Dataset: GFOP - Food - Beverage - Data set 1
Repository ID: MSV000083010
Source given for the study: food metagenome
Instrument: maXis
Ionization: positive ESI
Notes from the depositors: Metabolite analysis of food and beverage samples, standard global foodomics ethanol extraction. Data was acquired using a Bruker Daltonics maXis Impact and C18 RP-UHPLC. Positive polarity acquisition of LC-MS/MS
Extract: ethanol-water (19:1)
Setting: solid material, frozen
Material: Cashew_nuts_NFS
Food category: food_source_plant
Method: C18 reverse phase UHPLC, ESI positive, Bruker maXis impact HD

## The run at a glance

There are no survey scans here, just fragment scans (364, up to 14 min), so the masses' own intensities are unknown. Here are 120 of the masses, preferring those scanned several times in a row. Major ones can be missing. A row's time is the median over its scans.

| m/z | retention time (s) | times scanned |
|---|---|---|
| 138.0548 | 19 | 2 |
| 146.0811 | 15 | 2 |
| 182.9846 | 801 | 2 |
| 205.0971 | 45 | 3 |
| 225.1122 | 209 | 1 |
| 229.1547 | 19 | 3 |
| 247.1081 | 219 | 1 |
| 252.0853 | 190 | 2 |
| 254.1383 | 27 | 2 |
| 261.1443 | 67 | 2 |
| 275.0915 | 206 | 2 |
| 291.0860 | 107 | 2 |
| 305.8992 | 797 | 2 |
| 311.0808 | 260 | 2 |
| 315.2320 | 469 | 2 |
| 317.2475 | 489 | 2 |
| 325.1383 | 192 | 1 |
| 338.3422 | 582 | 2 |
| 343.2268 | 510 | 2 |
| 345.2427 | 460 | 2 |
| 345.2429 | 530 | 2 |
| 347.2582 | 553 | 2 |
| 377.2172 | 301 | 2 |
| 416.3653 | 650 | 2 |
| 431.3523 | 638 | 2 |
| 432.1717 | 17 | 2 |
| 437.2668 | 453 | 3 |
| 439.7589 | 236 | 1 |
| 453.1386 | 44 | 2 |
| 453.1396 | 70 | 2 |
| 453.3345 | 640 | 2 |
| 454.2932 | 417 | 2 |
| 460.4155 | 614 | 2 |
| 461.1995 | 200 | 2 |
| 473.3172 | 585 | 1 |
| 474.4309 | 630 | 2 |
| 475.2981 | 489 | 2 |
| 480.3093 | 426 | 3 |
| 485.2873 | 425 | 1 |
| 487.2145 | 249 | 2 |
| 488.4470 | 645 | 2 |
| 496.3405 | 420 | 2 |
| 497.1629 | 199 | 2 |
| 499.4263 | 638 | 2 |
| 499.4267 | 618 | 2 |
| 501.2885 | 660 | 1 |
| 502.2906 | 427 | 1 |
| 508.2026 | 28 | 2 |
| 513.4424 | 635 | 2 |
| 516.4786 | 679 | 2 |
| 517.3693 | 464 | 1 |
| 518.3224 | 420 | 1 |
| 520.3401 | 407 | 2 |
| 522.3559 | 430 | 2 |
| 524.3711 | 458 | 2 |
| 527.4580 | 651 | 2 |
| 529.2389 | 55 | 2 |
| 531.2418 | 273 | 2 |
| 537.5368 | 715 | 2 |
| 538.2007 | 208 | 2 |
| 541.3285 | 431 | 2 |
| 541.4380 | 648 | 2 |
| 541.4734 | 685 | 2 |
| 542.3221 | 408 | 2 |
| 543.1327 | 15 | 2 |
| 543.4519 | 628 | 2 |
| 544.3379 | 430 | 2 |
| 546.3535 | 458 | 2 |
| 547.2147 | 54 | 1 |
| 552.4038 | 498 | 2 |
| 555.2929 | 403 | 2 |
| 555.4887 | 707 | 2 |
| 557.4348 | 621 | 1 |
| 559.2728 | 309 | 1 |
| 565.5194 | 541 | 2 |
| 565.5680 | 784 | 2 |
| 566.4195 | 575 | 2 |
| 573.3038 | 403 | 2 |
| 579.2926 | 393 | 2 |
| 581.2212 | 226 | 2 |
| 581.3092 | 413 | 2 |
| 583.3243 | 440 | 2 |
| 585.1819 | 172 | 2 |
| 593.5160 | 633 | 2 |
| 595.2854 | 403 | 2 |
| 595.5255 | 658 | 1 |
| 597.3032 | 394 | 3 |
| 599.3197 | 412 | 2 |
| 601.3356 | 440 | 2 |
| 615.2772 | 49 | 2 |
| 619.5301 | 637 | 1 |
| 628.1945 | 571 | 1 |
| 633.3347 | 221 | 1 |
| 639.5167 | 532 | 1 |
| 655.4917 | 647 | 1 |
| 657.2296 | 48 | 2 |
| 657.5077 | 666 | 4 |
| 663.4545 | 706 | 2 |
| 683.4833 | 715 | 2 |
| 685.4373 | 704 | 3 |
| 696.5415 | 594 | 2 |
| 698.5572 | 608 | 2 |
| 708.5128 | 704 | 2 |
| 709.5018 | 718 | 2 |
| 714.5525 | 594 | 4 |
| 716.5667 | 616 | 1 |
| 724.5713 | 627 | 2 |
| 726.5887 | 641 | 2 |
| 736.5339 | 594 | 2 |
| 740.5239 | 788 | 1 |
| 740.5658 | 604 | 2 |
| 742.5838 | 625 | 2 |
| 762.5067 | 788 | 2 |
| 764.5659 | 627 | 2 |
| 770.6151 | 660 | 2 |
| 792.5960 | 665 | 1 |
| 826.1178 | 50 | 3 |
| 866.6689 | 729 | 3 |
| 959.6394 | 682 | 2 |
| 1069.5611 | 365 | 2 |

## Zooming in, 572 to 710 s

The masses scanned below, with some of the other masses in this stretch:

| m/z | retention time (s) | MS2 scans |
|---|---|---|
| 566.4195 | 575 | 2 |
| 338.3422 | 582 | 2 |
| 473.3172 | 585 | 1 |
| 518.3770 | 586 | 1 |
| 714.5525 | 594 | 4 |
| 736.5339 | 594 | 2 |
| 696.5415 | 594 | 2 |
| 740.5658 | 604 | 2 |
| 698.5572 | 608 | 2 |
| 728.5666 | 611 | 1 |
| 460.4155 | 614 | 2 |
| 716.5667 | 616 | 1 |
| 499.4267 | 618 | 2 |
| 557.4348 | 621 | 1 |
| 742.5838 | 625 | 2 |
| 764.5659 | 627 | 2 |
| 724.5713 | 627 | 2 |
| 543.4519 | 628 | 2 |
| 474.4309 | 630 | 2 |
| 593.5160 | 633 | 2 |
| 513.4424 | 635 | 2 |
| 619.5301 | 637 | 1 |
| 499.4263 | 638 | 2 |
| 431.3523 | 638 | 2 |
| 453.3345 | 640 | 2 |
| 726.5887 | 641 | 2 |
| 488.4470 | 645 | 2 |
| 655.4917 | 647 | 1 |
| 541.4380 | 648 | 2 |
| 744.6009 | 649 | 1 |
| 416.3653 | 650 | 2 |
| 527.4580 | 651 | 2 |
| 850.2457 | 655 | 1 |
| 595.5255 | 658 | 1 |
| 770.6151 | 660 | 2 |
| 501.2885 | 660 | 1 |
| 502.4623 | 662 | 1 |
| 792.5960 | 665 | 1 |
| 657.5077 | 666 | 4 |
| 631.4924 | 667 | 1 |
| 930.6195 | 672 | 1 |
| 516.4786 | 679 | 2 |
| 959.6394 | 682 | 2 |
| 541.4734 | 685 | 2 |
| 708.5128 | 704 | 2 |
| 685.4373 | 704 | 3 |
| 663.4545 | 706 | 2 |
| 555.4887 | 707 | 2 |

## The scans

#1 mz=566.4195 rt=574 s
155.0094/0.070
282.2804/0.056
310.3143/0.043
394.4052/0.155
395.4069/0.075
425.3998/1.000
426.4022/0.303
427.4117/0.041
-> C34H57NNaO4+; most likely C34H57NO4 as [M+Na]+. No structure assigned. Likely class: Prenol lipids. Another ion of the same compound would help confirm this.
Peak formulas, by exact mass: 425.3998 C27H53O3+; 394.4052 C26H52NO+

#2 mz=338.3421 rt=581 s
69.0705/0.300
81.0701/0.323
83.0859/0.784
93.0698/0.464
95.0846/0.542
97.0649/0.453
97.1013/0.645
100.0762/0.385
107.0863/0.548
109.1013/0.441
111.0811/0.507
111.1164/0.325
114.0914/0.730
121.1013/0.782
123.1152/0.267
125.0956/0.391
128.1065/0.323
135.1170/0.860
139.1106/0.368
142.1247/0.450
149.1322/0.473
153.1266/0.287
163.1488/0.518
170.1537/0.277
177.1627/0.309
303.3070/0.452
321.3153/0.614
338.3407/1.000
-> Tentatively the lipid FA 22:1 amide (C22H43NO, [M+H]+).
Peak formulas, by exact mass: 338.3407 precursor; 321.3153 C22H41O+ (NH3 lost); 177.1627 C13H21+; 170.1537 C10H20NO+; 163.1488 C12H19+; 153.1266 C10H17O+; 149.1322 C11H17+; 135.1170 C10H15+; 128.1065 C7H14NO+; 125.0956 C8H13O+; 121.1013 C9H13+; 114.0914 C6H12NO+; 111.1164 C8H15+; 111.0811 C7H11O+; 109.1013 C8H13+; 107.0863 C8H11+; 100.0762 C5H10NO+; 97.1013 C7H13+; 97.0649 C6H9O+; 95.0846 C7H11+; 93.0698 C7H9+; 83.0859 C6H11+; 81.0701 C6H9+; 69.0705 C5H9+

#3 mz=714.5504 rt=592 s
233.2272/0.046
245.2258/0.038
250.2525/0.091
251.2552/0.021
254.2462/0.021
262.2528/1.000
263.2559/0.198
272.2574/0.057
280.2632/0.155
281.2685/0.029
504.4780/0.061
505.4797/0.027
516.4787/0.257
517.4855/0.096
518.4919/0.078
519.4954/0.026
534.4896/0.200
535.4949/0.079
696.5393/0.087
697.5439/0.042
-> Tentatively the lipid HexCer 34:2;O3 (C40H75NO9, [M+H]+).
Peak formulas, by exact mass: 696.5393 C40H74NO8+ (H2O lost); 534.4896 C34H64NO3+; 518.4919 C34H64NO2+; 516.4787 C34H62NO2+; 504.4780 C33H62NO2+; 280.2632 C18H34NO+; 272.2574 C16H34NO2+; 262.2528 C18H32N+; 250.2525 C17H32N+; 233.2272 C17H29+

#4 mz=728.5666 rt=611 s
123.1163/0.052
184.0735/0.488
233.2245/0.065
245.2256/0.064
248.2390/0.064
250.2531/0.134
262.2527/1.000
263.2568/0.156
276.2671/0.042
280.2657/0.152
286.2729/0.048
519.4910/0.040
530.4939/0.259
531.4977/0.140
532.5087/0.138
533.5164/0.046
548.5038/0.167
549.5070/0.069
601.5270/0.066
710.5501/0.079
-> Neutral losses: C6H12O6 to 548.5038. Fragments with one fitting formula: 123.1163 C9H15+. No confident formula. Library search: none.

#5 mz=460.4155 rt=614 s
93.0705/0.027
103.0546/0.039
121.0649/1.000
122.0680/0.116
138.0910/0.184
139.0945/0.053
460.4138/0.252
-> Likely N-Docosanoyltyramine, CCCCCCCCCCCCCCCCCCCCCC(=O)NCCc1ccc(O)cc1 or a close isomer (C30H53NO2, [M+H]+). Likely class: Phenols.
Chance of each structure for C30H53NO2 [M+H]+: N-Docosanoyltyramine, CCCCCCCCCCCCCCCCCCCCCC(=O)NCCc1ccc(O)cc1: 0.50; other: 0.50
Peak formulas, by exact mass: 460.4138 precursor; 138.0910 C8H12NO+; 121.0649 C8H9O+

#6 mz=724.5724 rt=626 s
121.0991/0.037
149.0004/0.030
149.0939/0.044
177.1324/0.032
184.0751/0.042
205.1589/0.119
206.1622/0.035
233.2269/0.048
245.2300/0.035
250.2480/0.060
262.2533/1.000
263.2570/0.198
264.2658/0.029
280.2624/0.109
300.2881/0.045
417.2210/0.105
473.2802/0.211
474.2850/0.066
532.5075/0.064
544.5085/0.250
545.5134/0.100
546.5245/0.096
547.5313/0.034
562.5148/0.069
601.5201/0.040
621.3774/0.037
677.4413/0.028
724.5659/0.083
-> Tentatively the lipid HexCer 36:3;O2 (C42H77NO8, [M+H]+).
Peak formulas, by exact mass: 724.5659 precursor; 601.5201 C39H69O4+; 546.5245 C36H68NO2+; 544.5085 C36H66NO2+; 532.5075 C35H66NO2+; 300.2881 C18H38NO2+; 280.2624 C18H34NO+; 262.2533 C18H32N+; 233.2269 C17H29+; 205.1589 C14H21O+; 184.0751 C12H10NO+

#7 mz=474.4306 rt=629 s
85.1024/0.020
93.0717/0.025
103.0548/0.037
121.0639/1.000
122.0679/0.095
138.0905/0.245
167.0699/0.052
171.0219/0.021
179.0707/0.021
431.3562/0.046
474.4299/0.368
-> C31H56NO2+; most likely C31H55NO2 as [M+H]+. No structure assigned. Likely class: Phenols. This scan alone may not settle the call.
Chance of each structure for C31H55NO2 [M+H]+: CCCCCCCCCCCCCCCCCCCCCCC(=O)NCCc1ccc(O)cc1 (in silico): 0.12; other: 0.88
Peak formulas, by exact mass: 474.4299 precursor; 138.0905 C8H12NO+; 121.0639 C8H9O+

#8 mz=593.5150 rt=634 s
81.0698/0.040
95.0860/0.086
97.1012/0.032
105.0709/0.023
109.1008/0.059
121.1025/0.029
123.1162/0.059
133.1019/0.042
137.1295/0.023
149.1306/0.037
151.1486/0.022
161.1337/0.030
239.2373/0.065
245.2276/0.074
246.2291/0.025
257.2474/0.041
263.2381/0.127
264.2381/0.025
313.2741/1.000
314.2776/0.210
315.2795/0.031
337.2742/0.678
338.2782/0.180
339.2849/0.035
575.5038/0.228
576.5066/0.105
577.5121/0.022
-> Ion formula probably C37H69O5+.
Peak formulas, by exact mass: 575.5038 C37H67O4+ (H2O lost); 337.2742 C21H37O3+; 313.2741 C19H37O3+; 257.2474 C16H33O2+; 239.2373 C16H31O+; 133.1019 C10H13+; 123.1162 C9H15+; 109.1008 C8H13+; 95.0860 C7H11+

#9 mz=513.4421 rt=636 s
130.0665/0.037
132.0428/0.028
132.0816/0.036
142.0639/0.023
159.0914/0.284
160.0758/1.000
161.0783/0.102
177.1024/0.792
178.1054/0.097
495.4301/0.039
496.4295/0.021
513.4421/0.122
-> Likely N-[2-(5-hydroxy-1H-indol-3-yl)ethyl]tricosanamide, CCCCCCCCCCCCCCCCCCCCCCC(=O)NCCc1c[nH]c2ccc(O)cc12 or a close isomer (C33H56N2O2, [M+H]+).
Peak formulas, by exact mass: 513.4421 precursor; 177.1024 C10H13N2O+; 160.0758 C10H10NO+; 159.0914 C10H11N2+

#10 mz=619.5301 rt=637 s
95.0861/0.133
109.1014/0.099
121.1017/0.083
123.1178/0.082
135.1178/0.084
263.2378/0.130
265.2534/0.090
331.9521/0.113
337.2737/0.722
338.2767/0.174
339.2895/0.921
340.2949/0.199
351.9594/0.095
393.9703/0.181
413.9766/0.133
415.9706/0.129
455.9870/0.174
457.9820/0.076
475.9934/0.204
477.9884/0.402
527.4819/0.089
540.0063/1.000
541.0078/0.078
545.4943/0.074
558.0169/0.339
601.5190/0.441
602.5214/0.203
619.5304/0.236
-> Ion formula probably C39H71O5+.

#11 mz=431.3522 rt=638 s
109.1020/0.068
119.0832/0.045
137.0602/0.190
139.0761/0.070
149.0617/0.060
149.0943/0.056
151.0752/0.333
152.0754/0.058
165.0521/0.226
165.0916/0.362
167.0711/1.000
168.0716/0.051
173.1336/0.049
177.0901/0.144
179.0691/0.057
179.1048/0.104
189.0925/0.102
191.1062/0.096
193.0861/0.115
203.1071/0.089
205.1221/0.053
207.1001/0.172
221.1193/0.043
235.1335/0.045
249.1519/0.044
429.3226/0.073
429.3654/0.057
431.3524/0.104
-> Fragments with one fitting formula: 165.0916 C10H13O2+, 137.0602 C8H9O2+. No confident formula. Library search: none.

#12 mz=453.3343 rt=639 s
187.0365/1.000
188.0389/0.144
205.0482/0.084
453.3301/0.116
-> Ion formula probably C28H46NaO3+.
Chance of each structure for C28H46O3 [M+Na]+: Cc1c(O)cc2c(c1C=O)OC(C)(CCCC(C)CCCC(C)CCCC(C)C)CC2: 0.11; Cc1cc(O)c(C=O)c2c1OC(C)(CCCC(C)CCCC(C)CCCC(C)C)CC2: 0.10; CC(=O)c1c(O)ccc2c1OC(C)(CCCC(C)CCCC(C)CCCC(C)C)CC2: 0.06; CC(=O)c1cc2c(cc1O)OC(C)(CCCC(C)CCCC(C)CCCC(C)C)CC2: 0.04; other: 0.69
Peak formulas, by exact mass: 453.3301 precursor; 187.0365 C9H8NaO3+

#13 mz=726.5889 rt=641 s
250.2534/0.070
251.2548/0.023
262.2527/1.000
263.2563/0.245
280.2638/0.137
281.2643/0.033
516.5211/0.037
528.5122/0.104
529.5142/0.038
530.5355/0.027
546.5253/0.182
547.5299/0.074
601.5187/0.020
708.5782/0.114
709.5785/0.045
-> Tentatively the lipid HexCer 36:2;O2 (C42H79NO8, [M+H]+).
Peak formulas, by exact mass: 708.5782 C42H78NO7+ (H2O lost); 546.5253 C36H68NO2+; 528.5122 C36H66NO+; 280.2638 C18H34NO+; 262.2527 C18H32N+; 250.2534 C17H32N+

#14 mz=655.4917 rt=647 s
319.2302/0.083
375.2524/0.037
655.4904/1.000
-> Ion formula probably C39H68NaO6+. This scan alone may not settle the call.

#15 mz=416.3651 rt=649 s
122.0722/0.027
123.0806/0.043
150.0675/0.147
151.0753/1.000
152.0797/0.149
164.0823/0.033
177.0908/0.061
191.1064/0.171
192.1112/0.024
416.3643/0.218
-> Formula candidates: C24H51NO2P+, score 0.09. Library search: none.

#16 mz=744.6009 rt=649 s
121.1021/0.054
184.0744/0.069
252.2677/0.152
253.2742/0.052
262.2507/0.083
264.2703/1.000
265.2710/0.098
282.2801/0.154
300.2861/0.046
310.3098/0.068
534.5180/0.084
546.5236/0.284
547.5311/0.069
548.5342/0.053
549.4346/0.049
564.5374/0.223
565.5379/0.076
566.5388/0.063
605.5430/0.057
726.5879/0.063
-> The ion is C42H82NO9+.

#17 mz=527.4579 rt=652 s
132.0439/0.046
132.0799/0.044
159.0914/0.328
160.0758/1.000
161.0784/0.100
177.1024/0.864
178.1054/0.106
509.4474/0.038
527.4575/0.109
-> Likely N-lignoceroyl-5-hydroxytryptamide, CCCCCCCCCCCCCCCCCCCCCCCC(=O)NCCc1c[nH]c2ccc(O)cc12 or a close isomer (C34H58N2O2, [M+H]+).
Peak formulas, by exact mass: 527.4575 precursor; 177.1024 C10H13N2O+; 160.0758 C10H10NO+; 159.0914 C10H11N2+; 132.0799 C9H10N+; 132.0439 C8H6NO+

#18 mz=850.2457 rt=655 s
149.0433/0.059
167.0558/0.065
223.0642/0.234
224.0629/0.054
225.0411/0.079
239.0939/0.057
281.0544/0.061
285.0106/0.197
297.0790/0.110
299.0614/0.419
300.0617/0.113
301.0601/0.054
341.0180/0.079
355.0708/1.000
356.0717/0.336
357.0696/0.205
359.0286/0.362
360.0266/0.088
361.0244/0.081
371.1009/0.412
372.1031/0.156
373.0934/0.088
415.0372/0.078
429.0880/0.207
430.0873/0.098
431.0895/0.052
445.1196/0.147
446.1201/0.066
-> Likely siloxane background ion.

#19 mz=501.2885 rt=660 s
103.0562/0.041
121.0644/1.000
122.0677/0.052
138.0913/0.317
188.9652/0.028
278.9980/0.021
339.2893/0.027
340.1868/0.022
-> Fragments with one fitting formula: 138.0913 C8H12NO+. No confident formula. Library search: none.

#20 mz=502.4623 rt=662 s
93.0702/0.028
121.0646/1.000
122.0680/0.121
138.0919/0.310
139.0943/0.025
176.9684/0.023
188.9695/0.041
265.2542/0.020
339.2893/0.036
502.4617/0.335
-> Formula candidates: C33H60NO2+, score 0.83. If right, neutral C33H59NO2, [M+H]+. Under C33H60NO2+: fragments: 138.0919 C8H12NO+, 121.0646 C8H9O+. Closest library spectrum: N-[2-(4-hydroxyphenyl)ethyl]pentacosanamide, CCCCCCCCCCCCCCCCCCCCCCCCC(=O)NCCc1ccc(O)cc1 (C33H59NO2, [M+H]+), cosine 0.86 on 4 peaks; too weak to name it.

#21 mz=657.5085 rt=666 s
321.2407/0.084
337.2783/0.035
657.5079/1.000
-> Ion formula probably C39H70NaO6+.

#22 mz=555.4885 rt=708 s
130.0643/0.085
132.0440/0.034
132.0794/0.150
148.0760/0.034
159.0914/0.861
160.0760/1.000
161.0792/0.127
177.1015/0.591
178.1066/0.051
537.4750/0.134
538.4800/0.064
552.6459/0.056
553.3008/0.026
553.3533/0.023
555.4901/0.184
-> Likely N-[2-(5-hydroxy-1H-indol-3-yl)ethyl]hexacosanamide, CCCCCCCCCCCCCCCCCCCCCCCCCC(=O)NCCc1c[nH]c2ccc(O)cc12 or a close isomer (C36H62N2O2, [M+H]+).
Peak formulas, by exact mass: 555.4901 precursor; 537.4750 C36H61N2O+ (H2O lost); 177.1015 C10H13N2O+; 160.0760 C10H10NO+; 159.0914 C10H11N2+; 130.0643 C9H8N+

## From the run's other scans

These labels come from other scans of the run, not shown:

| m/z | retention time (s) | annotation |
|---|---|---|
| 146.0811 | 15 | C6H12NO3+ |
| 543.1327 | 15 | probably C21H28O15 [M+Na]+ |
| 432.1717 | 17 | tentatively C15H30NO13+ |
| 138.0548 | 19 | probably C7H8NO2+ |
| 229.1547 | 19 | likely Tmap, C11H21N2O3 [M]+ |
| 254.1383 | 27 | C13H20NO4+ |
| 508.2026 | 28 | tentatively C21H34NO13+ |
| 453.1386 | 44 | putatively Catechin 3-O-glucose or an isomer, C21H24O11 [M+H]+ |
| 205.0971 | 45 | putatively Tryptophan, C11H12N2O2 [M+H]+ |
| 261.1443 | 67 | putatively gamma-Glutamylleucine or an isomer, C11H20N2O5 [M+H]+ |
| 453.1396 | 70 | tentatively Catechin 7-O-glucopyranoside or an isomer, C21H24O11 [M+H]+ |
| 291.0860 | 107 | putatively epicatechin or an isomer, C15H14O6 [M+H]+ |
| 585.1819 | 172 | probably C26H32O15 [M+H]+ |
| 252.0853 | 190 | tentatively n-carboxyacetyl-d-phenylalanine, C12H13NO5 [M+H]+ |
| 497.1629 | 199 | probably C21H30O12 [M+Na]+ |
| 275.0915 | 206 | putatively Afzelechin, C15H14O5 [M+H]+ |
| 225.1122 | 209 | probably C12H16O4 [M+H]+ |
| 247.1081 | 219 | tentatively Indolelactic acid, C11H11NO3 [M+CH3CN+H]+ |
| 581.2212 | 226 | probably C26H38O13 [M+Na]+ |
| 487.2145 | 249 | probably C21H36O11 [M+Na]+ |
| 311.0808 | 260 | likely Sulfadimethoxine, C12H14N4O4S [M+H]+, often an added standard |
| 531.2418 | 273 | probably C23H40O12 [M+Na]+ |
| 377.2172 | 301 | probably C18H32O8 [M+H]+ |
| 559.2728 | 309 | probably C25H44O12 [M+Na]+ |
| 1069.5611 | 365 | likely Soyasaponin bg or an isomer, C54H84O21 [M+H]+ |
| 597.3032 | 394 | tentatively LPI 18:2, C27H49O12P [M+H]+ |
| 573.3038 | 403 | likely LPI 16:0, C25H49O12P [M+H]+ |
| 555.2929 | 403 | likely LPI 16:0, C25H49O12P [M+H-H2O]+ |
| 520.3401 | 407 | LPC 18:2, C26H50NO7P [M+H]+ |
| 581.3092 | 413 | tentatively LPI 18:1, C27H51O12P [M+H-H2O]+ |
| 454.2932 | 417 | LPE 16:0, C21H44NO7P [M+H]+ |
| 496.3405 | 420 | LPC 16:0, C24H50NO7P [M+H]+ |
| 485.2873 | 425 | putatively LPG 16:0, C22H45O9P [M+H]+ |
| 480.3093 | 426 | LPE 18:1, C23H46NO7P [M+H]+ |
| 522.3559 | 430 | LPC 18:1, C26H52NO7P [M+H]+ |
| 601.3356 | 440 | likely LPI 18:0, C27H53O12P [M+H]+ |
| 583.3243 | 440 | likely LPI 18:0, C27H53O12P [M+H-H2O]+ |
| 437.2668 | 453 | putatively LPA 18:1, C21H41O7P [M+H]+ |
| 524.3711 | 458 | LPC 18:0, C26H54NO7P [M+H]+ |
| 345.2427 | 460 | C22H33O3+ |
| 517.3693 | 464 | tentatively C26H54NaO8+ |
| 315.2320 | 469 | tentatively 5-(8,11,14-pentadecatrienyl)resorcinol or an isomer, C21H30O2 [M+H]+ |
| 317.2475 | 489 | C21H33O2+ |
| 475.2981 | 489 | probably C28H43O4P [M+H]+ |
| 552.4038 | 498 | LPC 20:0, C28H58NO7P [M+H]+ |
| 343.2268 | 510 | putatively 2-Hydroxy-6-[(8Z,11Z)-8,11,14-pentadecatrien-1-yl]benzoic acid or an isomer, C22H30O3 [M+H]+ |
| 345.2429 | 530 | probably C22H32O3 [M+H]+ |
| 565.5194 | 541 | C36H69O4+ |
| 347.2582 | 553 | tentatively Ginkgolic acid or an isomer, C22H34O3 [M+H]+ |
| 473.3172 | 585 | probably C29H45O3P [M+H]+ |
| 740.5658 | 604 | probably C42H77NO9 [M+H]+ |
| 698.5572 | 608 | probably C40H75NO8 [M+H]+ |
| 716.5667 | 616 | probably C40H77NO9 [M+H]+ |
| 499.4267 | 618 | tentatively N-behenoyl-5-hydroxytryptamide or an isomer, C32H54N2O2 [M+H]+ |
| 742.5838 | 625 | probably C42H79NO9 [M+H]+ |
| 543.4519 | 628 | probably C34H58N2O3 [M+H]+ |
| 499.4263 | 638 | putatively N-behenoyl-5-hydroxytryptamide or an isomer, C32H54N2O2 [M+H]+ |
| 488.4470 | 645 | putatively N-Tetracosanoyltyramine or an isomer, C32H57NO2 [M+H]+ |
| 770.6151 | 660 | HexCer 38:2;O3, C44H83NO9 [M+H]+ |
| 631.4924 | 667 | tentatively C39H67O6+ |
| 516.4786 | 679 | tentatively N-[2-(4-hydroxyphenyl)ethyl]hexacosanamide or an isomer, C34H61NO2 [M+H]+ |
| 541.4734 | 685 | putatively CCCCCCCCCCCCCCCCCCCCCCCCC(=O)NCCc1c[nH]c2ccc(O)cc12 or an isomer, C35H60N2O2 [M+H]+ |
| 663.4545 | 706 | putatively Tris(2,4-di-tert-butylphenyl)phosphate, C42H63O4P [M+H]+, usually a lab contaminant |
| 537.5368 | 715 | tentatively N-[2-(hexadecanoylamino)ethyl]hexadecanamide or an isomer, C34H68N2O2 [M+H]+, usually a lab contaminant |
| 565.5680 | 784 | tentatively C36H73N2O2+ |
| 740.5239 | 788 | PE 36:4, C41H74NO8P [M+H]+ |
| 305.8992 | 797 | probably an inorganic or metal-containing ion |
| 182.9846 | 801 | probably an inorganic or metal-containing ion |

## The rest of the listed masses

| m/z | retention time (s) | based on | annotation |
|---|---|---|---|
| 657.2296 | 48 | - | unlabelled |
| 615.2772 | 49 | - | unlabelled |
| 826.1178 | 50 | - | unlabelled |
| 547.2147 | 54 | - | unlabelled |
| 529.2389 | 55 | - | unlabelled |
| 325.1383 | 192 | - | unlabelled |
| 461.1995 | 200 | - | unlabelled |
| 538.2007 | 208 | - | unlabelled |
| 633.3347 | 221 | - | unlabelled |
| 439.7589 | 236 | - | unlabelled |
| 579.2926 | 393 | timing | probably [M+H-H2O]+ of the molecule that gives 597.3032 (tentatively LPI 18:2) |
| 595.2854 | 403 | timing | probably [M+Na]+ of the molecule that gives 573.3038 (likely LPI 16:0) |
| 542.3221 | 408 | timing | probably [M+Na]+ of the molecule that gives 520.3401 (LPC 18:2) |
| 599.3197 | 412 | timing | probably [M+H]+ of the molecule that gives 581.3092 (tentatively LPI 18:1) |
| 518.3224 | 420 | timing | probably [M+Na]+ of the molecule that gives 496.3405 (LPC 16:0) |
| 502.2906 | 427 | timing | probably [M+Na]+ of the molecule that gives 480.3093 (LPE 18:1) |
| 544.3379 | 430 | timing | probably [M+Na]+ of the molecule that gives 522.3559 (LPC 18:1) |
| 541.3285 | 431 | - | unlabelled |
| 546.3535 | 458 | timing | probably [M+Na]+ of the molecule that gives 524.3711 (LPC 18:0) |
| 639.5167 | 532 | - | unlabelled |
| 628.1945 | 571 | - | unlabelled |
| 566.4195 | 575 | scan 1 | probably C34H57NO4 [M+Na]+ |
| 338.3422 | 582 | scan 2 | tentatively FA 22:1 amide, C22H43NO [M+H]+, usually a lab contaminant |
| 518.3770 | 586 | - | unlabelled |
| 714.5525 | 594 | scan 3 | tentatively HexCer 34:2;O3, C40H75NO9 [M+H]+ |
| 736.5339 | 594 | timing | probably [M+Na]+ of the molecule that gives 714.5525 (tentatively HexCer 34:2;O3) |
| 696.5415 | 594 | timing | probably [M+H-H2O]+ of the molecule that gives 714.5525 (tentatively HexCer 34:2;O3) |
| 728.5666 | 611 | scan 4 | unlabelled |
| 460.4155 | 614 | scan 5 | likely N-Docosanoyltyramine or an isomer, C30H53NO2 [M+H]+ |
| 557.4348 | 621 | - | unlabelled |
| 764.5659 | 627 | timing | probably [M+Na]+ of the molecule that gives 742.5838 (C42H79NO9) |
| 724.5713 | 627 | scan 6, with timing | tentatively HexCer 36:3;O2, C42H77NO8 [M+H]+, though it may just be [M+H-H2O]+ of the molecule that gives 742.5838 (C42H79NO9) |
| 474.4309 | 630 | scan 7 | probably C31H55NO2 [M+H]+ |
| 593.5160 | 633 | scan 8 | tentatively C37H69O5+ |
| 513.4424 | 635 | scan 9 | likely N-[2-(5-hydroxy-1H-indol-3-yl)ethyl]tricosanamide or an isomer, C33H56N2O2 [M+H]+ |
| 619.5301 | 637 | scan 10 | tentatively C39H71O5+ |
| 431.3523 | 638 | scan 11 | unlabelled |
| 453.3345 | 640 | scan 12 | tentatively C28H46NaO3+ |
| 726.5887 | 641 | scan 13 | tentatively HexCer 36:2;O2, C42H79NO8 [M+H]+ |
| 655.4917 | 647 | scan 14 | tentatively C39H68NaO6+ |
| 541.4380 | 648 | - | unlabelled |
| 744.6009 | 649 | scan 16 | probably C42H82NO9+ |
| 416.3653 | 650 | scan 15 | unlabelled |
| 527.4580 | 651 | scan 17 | likely N-lignoceroyl-5-hydroxytryptamide or an isomer, C34H58N2O2 [M+H]+ |
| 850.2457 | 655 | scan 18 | probably a siloxane background ion |
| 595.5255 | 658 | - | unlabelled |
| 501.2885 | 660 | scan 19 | unlabelled |
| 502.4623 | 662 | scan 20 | unlabelled |
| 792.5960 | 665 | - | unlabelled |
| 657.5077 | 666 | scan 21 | tentatively C39H70NaO6+ |
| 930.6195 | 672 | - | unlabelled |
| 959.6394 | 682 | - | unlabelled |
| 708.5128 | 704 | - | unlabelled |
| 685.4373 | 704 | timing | probably [M+Na]+ of the molecule that gives 663.4545 (putatively Tris(2,4-di-tert-butylphenyl)phosphate), usually a lab contaminant |
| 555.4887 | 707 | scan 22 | likely N-[2-(5-hydroxy-1H-indol-3-yl)ethyl]hexacosanamide or an isomer, C36H62N2O2 [M+H]+ |
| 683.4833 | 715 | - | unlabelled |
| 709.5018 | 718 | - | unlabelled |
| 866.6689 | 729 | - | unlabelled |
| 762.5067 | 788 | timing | probably [M+Na]+ of the molecule that gives 740.5239 (PE 36:4) |

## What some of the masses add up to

- At 394 s, 2 masses probably come from one molecule, tentatively LPI 18:2 (C27H49O12P): 597.3032 [M+H]+ and 579.2926 [M+H-H2O]+.
- At 403 s, 2 masses probably come from one molecule, likely LPI 16:0 (C25H49O12P): 573.3038 [M+H]+ and 595.2854 [M+Na]+.
- At 407 s, 2 masses probably come from one molecule, LPC 18:2 (C26H50NO7P): 520.3401 [M+H]+ and 542.3221 [M+Na]+.
- At 413 s, 2 masses probably come from one molecule, tentatively LPI 18:1 (C27H51O12P): 581.3092 [M+H-H2O]+ and 599.3197 [M+H]+.
- At 420 s, 2 masses probably come from one molecule, LPC 16:0 (C24H50NO7P): 496.3405 [M+H]+ and 518.3224 [M+Na]+.
- At 426 s, 2 masses probably come from one molecule, LPE 18:1 (C23H46NO7P): 480.3093 [M+H]+ and 502.2906 [M+Na]+.
- At 430 s, 2 masses probably come from one molecule, LPC 18:1 (C26H52NO7P): 522.3559 [M+H]+ and 544.3379 [M+Na]+.
- At 458 s, 2 masses probably come from one molecule, LPC 18:0 (C26H54NO7P): 524.3711 [M+H]+ and 546.3535 [M+Na]+.
- At 594 s, 3 masses probably come from one molecule, tentatively HexCer 34:2;O3 (C40H75NO9): 714.5525 [M+H]+, 736.5339 [M+Na]+ and 696.5415 [M+H-H2O]+.
- At 625 s, 2 masses probably come from one molecule, C42H79NO9: 742.5838 [M+H]+ and 764.5659 [M+Na]+.
- At 706 s, 2 masses probably come from one molecule, putatively Tris(2,4-di-tert-butylphenyl)phosphate (C42H63O4P), usually a lab contaminant: 663.4545 [M+H]+ and 685.4373 [M+Na]+.
- At 788 s, 2 masses probably come from one molecule, PE 36:4 (C41H74NO8P): 740.5239 [M+H]+ and 762.5067 [M+Na]+.